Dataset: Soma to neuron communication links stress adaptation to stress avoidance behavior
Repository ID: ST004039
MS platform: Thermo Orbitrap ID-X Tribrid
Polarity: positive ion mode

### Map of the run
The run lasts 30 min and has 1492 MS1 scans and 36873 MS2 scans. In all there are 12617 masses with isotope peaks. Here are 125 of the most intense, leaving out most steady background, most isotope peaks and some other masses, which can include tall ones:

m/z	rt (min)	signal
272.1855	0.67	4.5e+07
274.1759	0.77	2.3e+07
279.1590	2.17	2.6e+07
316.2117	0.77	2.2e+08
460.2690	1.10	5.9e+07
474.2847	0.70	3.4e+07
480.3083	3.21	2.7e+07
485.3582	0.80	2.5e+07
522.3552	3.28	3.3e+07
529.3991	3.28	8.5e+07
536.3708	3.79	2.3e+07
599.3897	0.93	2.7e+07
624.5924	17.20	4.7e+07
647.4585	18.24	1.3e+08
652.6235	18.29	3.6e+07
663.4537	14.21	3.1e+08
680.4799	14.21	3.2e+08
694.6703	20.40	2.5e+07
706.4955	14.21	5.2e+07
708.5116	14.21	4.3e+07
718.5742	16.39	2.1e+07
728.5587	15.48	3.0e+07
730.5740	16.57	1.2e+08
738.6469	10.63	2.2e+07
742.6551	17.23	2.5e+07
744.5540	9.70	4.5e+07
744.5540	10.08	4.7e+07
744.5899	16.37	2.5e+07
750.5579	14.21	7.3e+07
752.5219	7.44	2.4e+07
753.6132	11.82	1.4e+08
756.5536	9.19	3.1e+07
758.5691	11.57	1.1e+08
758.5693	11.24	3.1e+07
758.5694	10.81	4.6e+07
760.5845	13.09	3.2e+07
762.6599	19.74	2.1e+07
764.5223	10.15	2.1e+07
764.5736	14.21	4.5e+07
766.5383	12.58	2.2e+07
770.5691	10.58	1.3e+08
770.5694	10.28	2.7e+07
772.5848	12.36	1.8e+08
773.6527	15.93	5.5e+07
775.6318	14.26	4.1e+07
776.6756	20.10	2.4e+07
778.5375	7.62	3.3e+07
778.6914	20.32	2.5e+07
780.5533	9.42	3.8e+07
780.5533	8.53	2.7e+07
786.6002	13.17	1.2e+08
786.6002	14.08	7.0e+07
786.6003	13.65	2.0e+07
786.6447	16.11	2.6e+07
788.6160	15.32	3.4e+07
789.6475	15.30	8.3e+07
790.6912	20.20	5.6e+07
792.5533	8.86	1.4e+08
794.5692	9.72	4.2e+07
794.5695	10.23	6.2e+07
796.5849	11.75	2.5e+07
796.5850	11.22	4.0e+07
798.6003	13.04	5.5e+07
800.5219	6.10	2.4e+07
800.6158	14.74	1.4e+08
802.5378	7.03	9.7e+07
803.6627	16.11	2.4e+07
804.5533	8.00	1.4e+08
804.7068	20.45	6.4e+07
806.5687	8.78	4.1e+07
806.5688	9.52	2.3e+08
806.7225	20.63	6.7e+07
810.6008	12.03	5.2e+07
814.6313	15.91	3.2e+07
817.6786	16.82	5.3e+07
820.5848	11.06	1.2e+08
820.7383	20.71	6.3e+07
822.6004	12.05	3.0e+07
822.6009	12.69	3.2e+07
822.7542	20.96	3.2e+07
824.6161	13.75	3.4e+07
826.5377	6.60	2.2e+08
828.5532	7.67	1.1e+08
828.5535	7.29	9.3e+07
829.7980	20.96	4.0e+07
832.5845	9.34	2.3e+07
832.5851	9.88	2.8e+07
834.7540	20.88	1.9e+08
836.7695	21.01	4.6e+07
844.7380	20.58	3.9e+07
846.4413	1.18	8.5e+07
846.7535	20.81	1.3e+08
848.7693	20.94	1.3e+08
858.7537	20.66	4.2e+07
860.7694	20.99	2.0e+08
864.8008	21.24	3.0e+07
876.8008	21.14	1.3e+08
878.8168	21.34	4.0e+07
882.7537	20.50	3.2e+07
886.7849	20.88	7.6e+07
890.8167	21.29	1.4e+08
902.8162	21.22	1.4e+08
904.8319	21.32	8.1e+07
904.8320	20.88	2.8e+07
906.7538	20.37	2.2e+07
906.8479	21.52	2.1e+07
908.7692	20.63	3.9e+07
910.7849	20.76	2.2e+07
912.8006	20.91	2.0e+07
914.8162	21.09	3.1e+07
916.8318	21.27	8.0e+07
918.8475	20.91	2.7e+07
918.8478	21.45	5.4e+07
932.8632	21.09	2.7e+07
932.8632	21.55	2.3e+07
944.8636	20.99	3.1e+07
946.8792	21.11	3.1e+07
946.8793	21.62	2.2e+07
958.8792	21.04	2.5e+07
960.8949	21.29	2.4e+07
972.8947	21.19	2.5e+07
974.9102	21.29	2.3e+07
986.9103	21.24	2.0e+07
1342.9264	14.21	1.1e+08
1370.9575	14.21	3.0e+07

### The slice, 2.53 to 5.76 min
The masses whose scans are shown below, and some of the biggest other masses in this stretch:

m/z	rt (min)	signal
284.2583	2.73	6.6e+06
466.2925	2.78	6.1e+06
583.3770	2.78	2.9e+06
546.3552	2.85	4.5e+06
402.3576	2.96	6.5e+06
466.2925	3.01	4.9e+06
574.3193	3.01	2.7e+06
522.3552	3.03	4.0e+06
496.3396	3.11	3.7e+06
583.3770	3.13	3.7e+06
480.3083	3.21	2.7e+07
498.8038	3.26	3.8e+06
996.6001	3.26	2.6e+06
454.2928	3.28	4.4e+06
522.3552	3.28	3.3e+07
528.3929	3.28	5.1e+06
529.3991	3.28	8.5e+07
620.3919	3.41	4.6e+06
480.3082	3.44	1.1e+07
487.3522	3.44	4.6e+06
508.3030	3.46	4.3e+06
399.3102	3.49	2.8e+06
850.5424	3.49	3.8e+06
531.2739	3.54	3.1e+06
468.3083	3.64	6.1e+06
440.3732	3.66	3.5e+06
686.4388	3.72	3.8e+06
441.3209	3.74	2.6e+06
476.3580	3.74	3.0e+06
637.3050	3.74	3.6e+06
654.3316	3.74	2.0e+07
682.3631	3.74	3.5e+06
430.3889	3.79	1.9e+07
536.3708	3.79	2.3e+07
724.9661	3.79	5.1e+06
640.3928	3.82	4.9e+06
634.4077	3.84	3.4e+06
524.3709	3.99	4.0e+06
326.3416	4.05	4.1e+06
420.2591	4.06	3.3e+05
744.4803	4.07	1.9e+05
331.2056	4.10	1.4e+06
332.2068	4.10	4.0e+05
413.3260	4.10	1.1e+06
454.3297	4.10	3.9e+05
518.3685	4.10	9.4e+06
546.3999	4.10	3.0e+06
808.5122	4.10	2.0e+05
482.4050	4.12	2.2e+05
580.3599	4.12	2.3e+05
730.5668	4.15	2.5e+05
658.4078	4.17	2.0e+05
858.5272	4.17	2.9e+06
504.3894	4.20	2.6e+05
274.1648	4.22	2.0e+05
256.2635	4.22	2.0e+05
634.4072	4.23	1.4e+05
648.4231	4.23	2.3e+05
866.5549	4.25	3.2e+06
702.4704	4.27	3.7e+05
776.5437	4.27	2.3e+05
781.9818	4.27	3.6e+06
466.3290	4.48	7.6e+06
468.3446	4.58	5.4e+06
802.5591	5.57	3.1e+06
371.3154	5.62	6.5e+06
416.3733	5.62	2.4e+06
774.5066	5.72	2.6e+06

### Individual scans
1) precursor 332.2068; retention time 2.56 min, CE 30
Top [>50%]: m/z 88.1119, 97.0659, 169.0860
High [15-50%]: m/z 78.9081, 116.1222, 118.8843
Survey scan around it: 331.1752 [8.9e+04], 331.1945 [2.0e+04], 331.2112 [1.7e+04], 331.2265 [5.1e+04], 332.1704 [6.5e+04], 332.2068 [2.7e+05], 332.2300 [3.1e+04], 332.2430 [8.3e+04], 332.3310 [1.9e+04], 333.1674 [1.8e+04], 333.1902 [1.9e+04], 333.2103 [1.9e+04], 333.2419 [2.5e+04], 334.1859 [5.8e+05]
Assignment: Tentative composition C16H30NO6+. This scan alone may not settle the call.

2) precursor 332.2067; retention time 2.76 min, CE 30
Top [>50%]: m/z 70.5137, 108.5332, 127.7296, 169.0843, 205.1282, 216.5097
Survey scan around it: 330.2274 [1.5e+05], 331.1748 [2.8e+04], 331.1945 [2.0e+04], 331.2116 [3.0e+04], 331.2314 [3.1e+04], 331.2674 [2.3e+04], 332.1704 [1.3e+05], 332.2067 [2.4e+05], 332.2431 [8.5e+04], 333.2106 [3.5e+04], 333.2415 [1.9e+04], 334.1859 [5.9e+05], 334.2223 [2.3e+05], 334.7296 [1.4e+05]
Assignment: Tentative composition C16H30NO6+. This scan alone may not settle the call. Much of the strong signal is not assigned to this ion.

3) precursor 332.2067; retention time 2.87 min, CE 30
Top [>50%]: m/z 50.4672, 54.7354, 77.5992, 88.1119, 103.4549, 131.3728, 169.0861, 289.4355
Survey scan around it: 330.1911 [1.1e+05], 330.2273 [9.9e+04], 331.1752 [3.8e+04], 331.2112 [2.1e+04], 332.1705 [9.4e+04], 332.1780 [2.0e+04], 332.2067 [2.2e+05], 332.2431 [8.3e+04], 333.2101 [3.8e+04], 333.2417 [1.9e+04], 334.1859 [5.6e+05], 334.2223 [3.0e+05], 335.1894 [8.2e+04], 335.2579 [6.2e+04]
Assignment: Tentative composition C16H30NO6+. This scan alone may not settle the call. Much of the strong signal is not assigned to this ion.

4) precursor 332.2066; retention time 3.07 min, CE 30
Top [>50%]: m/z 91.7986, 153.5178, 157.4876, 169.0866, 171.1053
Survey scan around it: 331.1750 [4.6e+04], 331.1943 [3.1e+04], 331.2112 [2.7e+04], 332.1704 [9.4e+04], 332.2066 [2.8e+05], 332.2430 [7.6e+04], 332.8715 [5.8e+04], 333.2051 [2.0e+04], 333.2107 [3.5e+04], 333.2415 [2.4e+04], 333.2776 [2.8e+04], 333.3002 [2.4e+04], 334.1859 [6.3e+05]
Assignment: Tentative composition C16H30NO6+. Another ion of the same compound would help confirm this. Much of the strong signal is not assigned to this ion.

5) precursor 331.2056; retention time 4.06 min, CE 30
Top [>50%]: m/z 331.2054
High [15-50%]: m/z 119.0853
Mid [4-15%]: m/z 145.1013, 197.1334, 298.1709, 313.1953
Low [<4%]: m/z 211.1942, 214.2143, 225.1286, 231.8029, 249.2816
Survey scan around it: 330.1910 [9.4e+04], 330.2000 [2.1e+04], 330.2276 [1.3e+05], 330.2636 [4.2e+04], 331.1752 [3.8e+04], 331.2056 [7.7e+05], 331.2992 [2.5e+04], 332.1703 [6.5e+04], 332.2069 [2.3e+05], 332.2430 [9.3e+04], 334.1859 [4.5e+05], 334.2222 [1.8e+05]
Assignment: C24H27O+; most likely C24H26O as [M+H]+. No structure assigned. (p = 0.95). Class: Benzene and substituted derivatives.
Annotated peaks:
- 331.2054 precursor
- 313.1953 C24H25+
- 298.1709 C23H22+•
- 145.1013 C11H13+
- 119.0853 C9H11+
Ranked candidates for C24H26O [M+H]+:
- 2,6-bis[(3,4-dimethylphenyl)methylidene]cyclohexan-1-one, Cc1ccc(C=C2CCCC(=Cc3ccc(C)c(C)c3)C2=O)cc1C, p=0.28
- 2,6-bis[(2,4-dimethylphenyl)methylidene]cyclohexan-1-one, Cc1ccc(C=C2CCCC(=Cc3ccc(C)cc3C)C2=O)c(C)c1, p=0.07
- Cc1cc(C)cc(C=C2CCCC(=Cc3cc(C)cc(C)c3)C2=O)c1 (in silico), p=0.05
- 2,6-bis[(2,5-dimethylphenyl)methylidene]cyclohexan-1-one, Cc1ccc(C)c(C=C2CCCC(=Cc3cc(C)ccc3C)C2=O)c1, p=0.04
- not listed, p=0.56

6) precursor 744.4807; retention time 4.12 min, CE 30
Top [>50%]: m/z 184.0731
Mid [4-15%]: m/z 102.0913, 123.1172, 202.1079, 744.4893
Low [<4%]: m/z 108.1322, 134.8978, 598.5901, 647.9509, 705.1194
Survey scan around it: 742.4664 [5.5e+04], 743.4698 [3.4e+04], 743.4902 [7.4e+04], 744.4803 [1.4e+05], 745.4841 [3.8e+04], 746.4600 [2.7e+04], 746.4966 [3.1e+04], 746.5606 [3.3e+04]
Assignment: Probably PS 33:3, C39H70NO10P, as [M+H]+. (p = 0.70).
Annotated peaks:
- 202.1079 C9H16NO4+
- 184.0731 C5H15NO4P+
- 123.1172 C9H15+
- 102.0913 C5H12NO+

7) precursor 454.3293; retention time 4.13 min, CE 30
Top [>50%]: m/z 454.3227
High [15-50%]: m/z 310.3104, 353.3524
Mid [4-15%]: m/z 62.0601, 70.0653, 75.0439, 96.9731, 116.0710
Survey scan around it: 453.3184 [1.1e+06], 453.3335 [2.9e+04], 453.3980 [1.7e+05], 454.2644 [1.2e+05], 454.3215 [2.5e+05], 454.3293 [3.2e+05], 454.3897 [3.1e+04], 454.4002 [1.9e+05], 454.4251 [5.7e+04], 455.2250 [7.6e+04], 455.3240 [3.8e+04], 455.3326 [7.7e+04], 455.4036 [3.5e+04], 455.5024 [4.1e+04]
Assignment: Fragments with one fitting formula: 75.0439 C3H7O2+, 70.0653 C4H8N+, 62.0601 C2H8NO+. Often a marker: 70.0653 (proline immonium); isomers are possible. No confident formula. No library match. The spectrum may be mixed.

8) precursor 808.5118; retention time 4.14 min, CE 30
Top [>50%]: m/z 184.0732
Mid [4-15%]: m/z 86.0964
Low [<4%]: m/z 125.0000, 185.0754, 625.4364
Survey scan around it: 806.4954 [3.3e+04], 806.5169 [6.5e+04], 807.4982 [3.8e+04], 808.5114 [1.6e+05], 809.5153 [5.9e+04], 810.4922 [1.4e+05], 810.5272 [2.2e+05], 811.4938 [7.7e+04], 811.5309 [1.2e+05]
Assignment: [M+H]+ of PS 38:6, C44H74NO10P. (p = 0.95).
Annotated peaks:
- 184.0732 C5H15NO4P+
- 86.0964 C5H12N+

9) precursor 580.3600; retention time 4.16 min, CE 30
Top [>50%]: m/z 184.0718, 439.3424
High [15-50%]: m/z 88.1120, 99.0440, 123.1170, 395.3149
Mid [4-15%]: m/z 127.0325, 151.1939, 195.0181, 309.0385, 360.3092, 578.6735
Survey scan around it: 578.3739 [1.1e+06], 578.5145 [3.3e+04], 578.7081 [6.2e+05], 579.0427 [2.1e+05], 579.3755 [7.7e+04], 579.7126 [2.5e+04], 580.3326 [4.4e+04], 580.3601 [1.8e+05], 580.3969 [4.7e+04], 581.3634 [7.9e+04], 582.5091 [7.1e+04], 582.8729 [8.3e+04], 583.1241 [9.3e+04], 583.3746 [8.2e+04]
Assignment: The ion is C28H55NO9P+. (p = 0.96). Class: Glycerophospholipids.
Annotated peaks:
- 395.3149 C24H43O4+
- 360.3092 C20H42NO4+
- 123.1170 C9H15+
- 99.0440 C5H7O2+
- 88.1120 C5H14N+

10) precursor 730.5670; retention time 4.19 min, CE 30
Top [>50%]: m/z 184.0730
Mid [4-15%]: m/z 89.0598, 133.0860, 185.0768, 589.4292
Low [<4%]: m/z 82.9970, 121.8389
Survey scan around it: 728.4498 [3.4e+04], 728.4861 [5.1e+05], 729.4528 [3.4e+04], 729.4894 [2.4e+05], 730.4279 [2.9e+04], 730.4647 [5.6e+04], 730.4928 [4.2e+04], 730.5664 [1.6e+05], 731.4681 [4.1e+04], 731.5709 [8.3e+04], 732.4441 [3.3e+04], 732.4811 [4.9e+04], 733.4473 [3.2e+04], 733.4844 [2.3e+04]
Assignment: Fragments with one fitting formula: 133.0860 C6H13O3+, 89.0598 C4H9O2+. No confident formula. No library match.

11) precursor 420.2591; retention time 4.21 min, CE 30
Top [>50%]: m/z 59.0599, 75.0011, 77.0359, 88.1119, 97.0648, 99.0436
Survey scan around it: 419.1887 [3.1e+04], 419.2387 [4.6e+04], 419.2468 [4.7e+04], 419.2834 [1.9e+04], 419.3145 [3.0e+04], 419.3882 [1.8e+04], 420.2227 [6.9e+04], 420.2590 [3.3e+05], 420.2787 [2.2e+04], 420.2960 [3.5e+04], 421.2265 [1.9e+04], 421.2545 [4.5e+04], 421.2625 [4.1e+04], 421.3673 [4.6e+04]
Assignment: Tentative composition C20H38NO8+. This scan alone may not settle the call. (p = 0.69).
Annotated peaks:
- 99.0436 C5H7O2+
- 97.0648 C6H9O+
- 88.1119 C5H14N+

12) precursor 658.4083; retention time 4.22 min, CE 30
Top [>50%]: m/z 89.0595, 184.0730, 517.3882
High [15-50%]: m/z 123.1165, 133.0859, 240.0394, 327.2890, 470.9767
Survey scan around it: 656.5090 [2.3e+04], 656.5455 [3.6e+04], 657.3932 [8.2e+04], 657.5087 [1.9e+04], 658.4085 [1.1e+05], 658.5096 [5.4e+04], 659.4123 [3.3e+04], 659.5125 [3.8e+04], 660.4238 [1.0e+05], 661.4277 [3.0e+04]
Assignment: Losses from the precursor: C2H8NO4P to 517.3882. Fragments with one fitting formula: 133.0859 C6H13O3+, 123.1165 C9H15+, 89.0595 C4H9O2+. Often a marker: 133.0859 (polyethylene glycol unit), 89.0595 (polyethylene glycol unit); isomers are possible. No confident formula. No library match.

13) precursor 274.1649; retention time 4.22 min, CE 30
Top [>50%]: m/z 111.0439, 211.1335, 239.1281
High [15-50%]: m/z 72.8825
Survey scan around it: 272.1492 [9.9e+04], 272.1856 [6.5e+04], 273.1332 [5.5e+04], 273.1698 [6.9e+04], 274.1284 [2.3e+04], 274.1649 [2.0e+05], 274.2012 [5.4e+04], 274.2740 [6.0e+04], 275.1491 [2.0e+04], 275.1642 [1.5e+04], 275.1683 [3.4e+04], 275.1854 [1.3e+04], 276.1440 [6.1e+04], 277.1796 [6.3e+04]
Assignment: Tentative composition C13H24NO5+. (p = 0.89).
Annotated peaks:
- 239.1281 C13H19O4+
- 211.1335 C12H19O3+
- 111.0439 C6H7O2+
Ranked candidates for C13H20O5 [M+NH4]+:
- 6,7,12-trioxotridecanoic acid, CC(=O)CCCCC(=O)C(=O)CCCCC(=O)O, p=0.15
- CC12CCCC(OC=O)C1(O)CC(C(=O)O)CC2, p=0.04
- not listed, p=0.81

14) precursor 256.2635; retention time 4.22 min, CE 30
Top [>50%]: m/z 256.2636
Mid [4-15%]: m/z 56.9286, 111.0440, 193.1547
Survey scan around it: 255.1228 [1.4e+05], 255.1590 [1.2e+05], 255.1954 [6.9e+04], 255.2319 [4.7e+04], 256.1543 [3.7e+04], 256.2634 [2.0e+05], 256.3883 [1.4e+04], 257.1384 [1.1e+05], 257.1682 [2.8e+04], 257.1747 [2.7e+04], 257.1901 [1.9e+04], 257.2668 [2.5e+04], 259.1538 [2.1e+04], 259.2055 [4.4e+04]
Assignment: Tentative composition C16H34NO+.

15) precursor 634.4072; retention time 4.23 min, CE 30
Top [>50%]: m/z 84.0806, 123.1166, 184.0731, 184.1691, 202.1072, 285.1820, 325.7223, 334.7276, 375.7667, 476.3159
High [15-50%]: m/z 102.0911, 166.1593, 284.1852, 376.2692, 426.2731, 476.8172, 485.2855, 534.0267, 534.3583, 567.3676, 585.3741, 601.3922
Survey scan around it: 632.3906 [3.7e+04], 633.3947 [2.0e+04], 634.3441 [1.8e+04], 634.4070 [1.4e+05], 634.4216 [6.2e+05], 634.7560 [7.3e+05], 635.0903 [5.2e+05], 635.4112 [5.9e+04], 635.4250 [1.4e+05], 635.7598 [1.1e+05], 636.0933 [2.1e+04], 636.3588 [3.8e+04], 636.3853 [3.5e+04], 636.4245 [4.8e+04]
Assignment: Tentative composition C32H61NO9P+. (p = 0.80) Class: Glycerophospholipids. This scan alone may not settle the call. The spectrum may be mixed.
Annotated peaks:
- 567.3676 C31H54NO6P+•
- 485.2855 C22H46O9P+
- 376.2692 C19H38NO6+
- 285.1820 C12H30O5P+
- 284.1852 C15H26NO4+
- 202.1072 C9H16NO4+
- 184.1691 C11H22NO+
- 184.0731 C5H15NO4P+
- 166.1593 C11H20N+
- 123.1166 C9H15+
- 102.0911 C5H12NO+
- 84.0806 C5H10N+

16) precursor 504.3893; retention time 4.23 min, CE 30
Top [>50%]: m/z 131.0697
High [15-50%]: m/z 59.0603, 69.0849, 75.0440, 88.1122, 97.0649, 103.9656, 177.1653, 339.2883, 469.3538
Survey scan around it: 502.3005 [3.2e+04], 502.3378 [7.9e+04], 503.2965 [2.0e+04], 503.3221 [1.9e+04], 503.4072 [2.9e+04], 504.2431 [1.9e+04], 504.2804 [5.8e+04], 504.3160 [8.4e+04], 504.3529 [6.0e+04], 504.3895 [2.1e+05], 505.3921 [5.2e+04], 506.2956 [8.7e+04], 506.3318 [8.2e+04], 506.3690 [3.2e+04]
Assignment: The ion is C27H54NO7+. (p = 0.99).
Annotated peaks:
- 339.2883 C21H39O3+
- 131.0697 C6H11O3+
- 97.0649 C6H9O+
- 75.0440 C3H7O2+

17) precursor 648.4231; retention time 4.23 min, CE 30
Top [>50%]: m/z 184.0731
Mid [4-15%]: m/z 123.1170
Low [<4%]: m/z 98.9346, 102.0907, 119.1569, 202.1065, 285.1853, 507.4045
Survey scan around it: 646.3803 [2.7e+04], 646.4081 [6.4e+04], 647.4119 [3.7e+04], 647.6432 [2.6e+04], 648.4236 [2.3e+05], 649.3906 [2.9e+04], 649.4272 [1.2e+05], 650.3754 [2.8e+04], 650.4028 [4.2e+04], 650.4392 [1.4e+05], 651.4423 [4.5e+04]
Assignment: C33H63NO9P+; most likely C33H64NO10P as [M+H-H2O]+. No structure assigned. This scan alone may not settle the call. (p = 0.70).
Annotated peaks:
- 184.0731 C5H15NO4P+
- 123.1170 C9H15+

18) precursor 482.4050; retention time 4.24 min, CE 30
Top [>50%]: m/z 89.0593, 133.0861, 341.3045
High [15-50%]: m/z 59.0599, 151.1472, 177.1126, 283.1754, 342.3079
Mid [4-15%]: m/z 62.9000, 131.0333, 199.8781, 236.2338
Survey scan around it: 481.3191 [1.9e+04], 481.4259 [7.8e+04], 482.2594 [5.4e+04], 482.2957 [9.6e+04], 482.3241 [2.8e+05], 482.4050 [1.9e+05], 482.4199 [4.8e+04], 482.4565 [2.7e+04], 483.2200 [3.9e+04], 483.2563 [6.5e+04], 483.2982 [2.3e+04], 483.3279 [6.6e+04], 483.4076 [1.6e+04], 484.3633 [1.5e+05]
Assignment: C25H56NO7+; most likely C25H52O7 as [M+NH4]+. No structure assigned. (p = 0.80) The spectrum may be mixed.
Annotated peaks:
- 283.1754 C12H27O7+
- 151.1472 C11H19+
- 131.0333 C5H7O4+

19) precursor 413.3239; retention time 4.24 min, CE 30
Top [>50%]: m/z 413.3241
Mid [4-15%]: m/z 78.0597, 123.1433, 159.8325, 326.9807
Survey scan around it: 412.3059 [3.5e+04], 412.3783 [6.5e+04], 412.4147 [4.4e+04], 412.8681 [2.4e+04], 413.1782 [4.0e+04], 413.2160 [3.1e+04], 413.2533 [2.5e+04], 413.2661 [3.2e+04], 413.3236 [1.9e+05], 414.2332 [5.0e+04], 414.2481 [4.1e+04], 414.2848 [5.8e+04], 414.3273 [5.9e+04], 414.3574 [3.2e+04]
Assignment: Tentative composition C22H46NaO5+. Another ion of the same compound would help confirm this.

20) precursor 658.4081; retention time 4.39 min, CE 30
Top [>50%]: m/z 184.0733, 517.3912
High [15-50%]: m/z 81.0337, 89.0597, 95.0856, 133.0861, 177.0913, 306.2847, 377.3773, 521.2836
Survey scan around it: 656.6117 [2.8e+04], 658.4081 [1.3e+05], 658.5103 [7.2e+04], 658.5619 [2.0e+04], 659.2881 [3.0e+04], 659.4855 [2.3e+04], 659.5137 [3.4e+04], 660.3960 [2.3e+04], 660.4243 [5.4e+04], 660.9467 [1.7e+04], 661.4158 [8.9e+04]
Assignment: Tentative composition C34H61NO9P+. (p = 0.64).
Annotated peaks:
- 377.3773 C26H49O+
- 184.0733 C5H15NO4P+
- 177.0913 C11H13O2+
- 95.0856 C7H11+
- 81.0337 C5H5O+

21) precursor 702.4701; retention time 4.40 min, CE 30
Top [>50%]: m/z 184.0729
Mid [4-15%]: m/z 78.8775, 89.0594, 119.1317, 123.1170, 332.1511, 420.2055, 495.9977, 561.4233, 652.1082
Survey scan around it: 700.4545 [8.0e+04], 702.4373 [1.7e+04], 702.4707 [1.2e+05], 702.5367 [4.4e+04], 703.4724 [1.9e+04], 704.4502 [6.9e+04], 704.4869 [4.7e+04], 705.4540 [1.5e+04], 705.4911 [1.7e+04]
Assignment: A weak lead: PS 31:1, C37H70NO10P, [M+H-H2O]+. (p = 0.63).
Annotated peaks:
- 184.0729 C5H15NO4P+
- 123.1170 C9H15+

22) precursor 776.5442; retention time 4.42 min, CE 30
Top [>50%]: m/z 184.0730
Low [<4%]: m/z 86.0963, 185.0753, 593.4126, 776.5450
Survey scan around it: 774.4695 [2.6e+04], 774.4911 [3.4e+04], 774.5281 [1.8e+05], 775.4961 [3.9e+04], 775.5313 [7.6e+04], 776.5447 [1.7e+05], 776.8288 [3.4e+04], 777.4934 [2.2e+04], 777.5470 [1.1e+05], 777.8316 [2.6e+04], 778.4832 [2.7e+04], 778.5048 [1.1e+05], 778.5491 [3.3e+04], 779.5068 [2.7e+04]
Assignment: A weak lead: PS 35:1, C41H78NO10P, [M+H]+. (p = 0.68).
Annotated peaks:
- 776.5450 precursor
- 184.0730 C5H15NO4P+

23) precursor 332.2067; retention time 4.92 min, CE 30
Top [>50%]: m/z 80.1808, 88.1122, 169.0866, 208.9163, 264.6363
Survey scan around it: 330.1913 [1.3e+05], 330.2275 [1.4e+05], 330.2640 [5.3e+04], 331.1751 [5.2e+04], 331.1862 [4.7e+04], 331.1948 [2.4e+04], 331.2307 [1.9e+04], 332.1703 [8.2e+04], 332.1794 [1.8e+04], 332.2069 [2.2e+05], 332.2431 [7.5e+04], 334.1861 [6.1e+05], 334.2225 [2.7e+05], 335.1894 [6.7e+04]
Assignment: Tentative composition C16H30NO6+. This scan alone may not settle the call. Much of the strong signal is not assigned to this ion.

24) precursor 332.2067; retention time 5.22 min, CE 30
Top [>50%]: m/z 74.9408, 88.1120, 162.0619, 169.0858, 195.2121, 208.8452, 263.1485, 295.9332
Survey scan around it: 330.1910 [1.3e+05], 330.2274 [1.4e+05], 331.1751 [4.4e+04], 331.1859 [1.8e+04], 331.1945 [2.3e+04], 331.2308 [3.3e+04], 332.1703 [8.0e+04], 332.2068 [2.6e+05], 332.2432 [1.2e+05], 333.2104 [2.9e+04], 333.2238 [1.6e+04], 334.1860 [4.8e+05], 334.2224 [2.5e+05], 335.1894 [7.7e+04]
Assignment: Tentative composition C16H30NO6+. This scan alone may not settle the call.

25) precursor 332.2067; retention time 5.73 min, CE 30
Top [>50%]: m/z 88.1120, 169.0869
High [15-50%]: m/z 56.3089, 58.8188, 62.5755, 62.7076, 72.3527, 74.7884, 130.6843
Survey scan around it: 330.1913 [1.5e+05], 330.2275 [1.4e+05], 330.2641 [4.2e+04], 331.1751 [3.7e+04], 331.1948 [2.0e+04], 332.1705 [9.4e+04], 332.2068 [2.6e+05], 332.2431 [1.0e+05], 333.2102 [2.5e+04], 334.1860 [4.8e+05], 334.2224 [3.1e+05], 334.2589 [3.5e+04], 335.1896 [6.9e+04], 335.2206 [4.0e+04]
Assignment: Tentative composition C16H30NO6+. This scan alone may not settle the call. Much of the strong signal is not assigned to this ion.

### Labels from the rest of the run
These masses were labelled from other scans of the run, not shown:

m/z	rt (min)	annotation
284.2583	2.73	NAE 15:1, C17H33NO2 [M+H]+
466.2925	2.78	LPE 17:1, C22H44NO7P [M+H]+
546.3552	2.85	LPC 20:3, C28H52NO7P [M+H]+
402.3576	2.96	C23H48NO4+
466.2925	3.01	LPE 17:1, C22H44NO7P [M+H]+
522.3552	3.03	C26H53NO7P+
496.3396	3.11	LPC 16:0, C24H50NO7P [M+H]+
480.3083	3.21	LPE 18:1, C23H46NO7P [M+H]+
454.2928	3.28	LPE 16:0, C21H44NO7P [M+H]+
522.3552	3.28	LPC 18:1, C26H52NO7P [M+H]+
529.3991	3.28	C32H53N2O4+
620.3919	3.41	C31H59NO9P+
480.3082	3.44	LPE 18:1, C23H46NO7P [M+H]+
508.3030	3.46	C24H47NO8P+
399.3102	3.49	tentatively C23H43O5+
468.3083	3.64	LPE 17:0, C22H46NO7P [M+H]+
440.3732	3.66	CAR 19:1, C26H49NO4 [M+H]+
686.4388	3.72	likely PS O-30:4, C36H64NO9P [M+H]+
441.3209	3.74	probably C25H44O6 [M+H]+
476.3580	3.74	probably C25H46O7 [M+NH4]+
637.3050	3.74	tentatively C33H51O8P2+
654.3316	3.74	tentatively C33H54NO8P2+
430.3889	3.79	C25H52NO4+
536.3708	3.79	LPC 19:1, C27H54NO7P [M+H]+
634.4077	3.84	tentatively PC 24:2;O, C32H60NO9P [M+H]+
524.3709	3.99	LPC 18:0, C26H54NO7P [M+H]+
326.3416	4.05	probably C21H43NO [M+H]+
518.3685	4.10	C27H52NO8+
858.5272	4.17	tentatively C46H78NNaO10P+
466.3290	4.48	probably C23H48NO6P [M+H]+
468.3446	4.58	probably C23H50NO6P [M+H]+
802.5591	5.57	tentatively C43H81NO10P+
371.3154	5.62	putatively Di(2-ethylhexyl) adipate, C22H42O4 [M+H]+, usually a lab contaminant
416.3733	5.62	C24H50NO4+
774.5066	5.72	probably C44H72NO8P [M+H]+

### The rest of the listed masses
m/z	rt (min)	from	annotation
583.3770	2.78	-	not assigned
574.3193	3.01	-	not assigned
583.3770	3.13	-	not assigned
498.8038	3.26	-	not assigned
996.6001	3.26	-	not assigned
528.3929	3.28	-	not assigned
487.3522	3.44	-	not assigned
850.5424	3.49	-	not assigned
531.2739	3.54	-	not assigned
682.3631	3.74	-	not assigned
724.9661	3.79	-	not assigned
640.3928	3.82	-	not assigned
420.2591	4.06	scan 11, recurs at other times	tentatively C20H38NO8+ (perhaps background, or a peak's tail)
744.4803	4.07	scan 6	likely PS 33:3, C39H70NO10P [M+H]+
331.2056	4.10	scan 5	probably C24H26O [M+H]+
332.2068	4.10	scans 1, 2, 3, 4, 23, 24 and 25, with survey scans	probably an isotope peak of 331.2056, and not the ion that its scan alone suggests
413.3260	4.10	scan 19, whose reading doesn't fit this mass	not assigned
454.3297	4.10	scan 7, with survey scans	probably an isotope peak of 453.3185
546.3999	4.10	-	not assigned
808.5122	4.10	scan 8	PS 38:6, C44H74NO10P [M+H]+
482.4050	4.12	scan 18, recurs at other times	probably C25H52O7 [M+NH4]+ (the spectrum may be mixed) (perhaps background, or a peak's tail)
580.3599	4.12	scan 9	C28H55NO9P+
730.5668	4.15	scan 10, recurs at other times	not assigned (perhaps background, or a peak's tail)
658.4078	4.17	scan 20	tentatively C34H61NO9P+
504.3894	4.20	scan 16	C27H54NO7+
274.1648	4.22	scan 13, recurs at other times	tentatively C13H24NO5+ (perhaps background, or a peak's tail)
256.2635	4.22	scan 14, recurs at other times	tentatively C16H34NO+ (perhaps background, or a peak's tail)
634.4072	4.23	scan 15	tentatively C32H61NO9P+ (the spectrum may be mixed)
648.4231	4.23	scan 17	probably C33H64NO10P [M+H-H2O]+
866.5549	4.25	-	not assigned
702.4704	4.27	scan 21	tentatively PS 31:1, C37H70NO10P [M+H-H2O]+
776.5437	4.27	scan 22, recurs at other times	tentatively PS 35:1, C41H78NO10P [M+H]+ (perhaps background, or a peak's tail)
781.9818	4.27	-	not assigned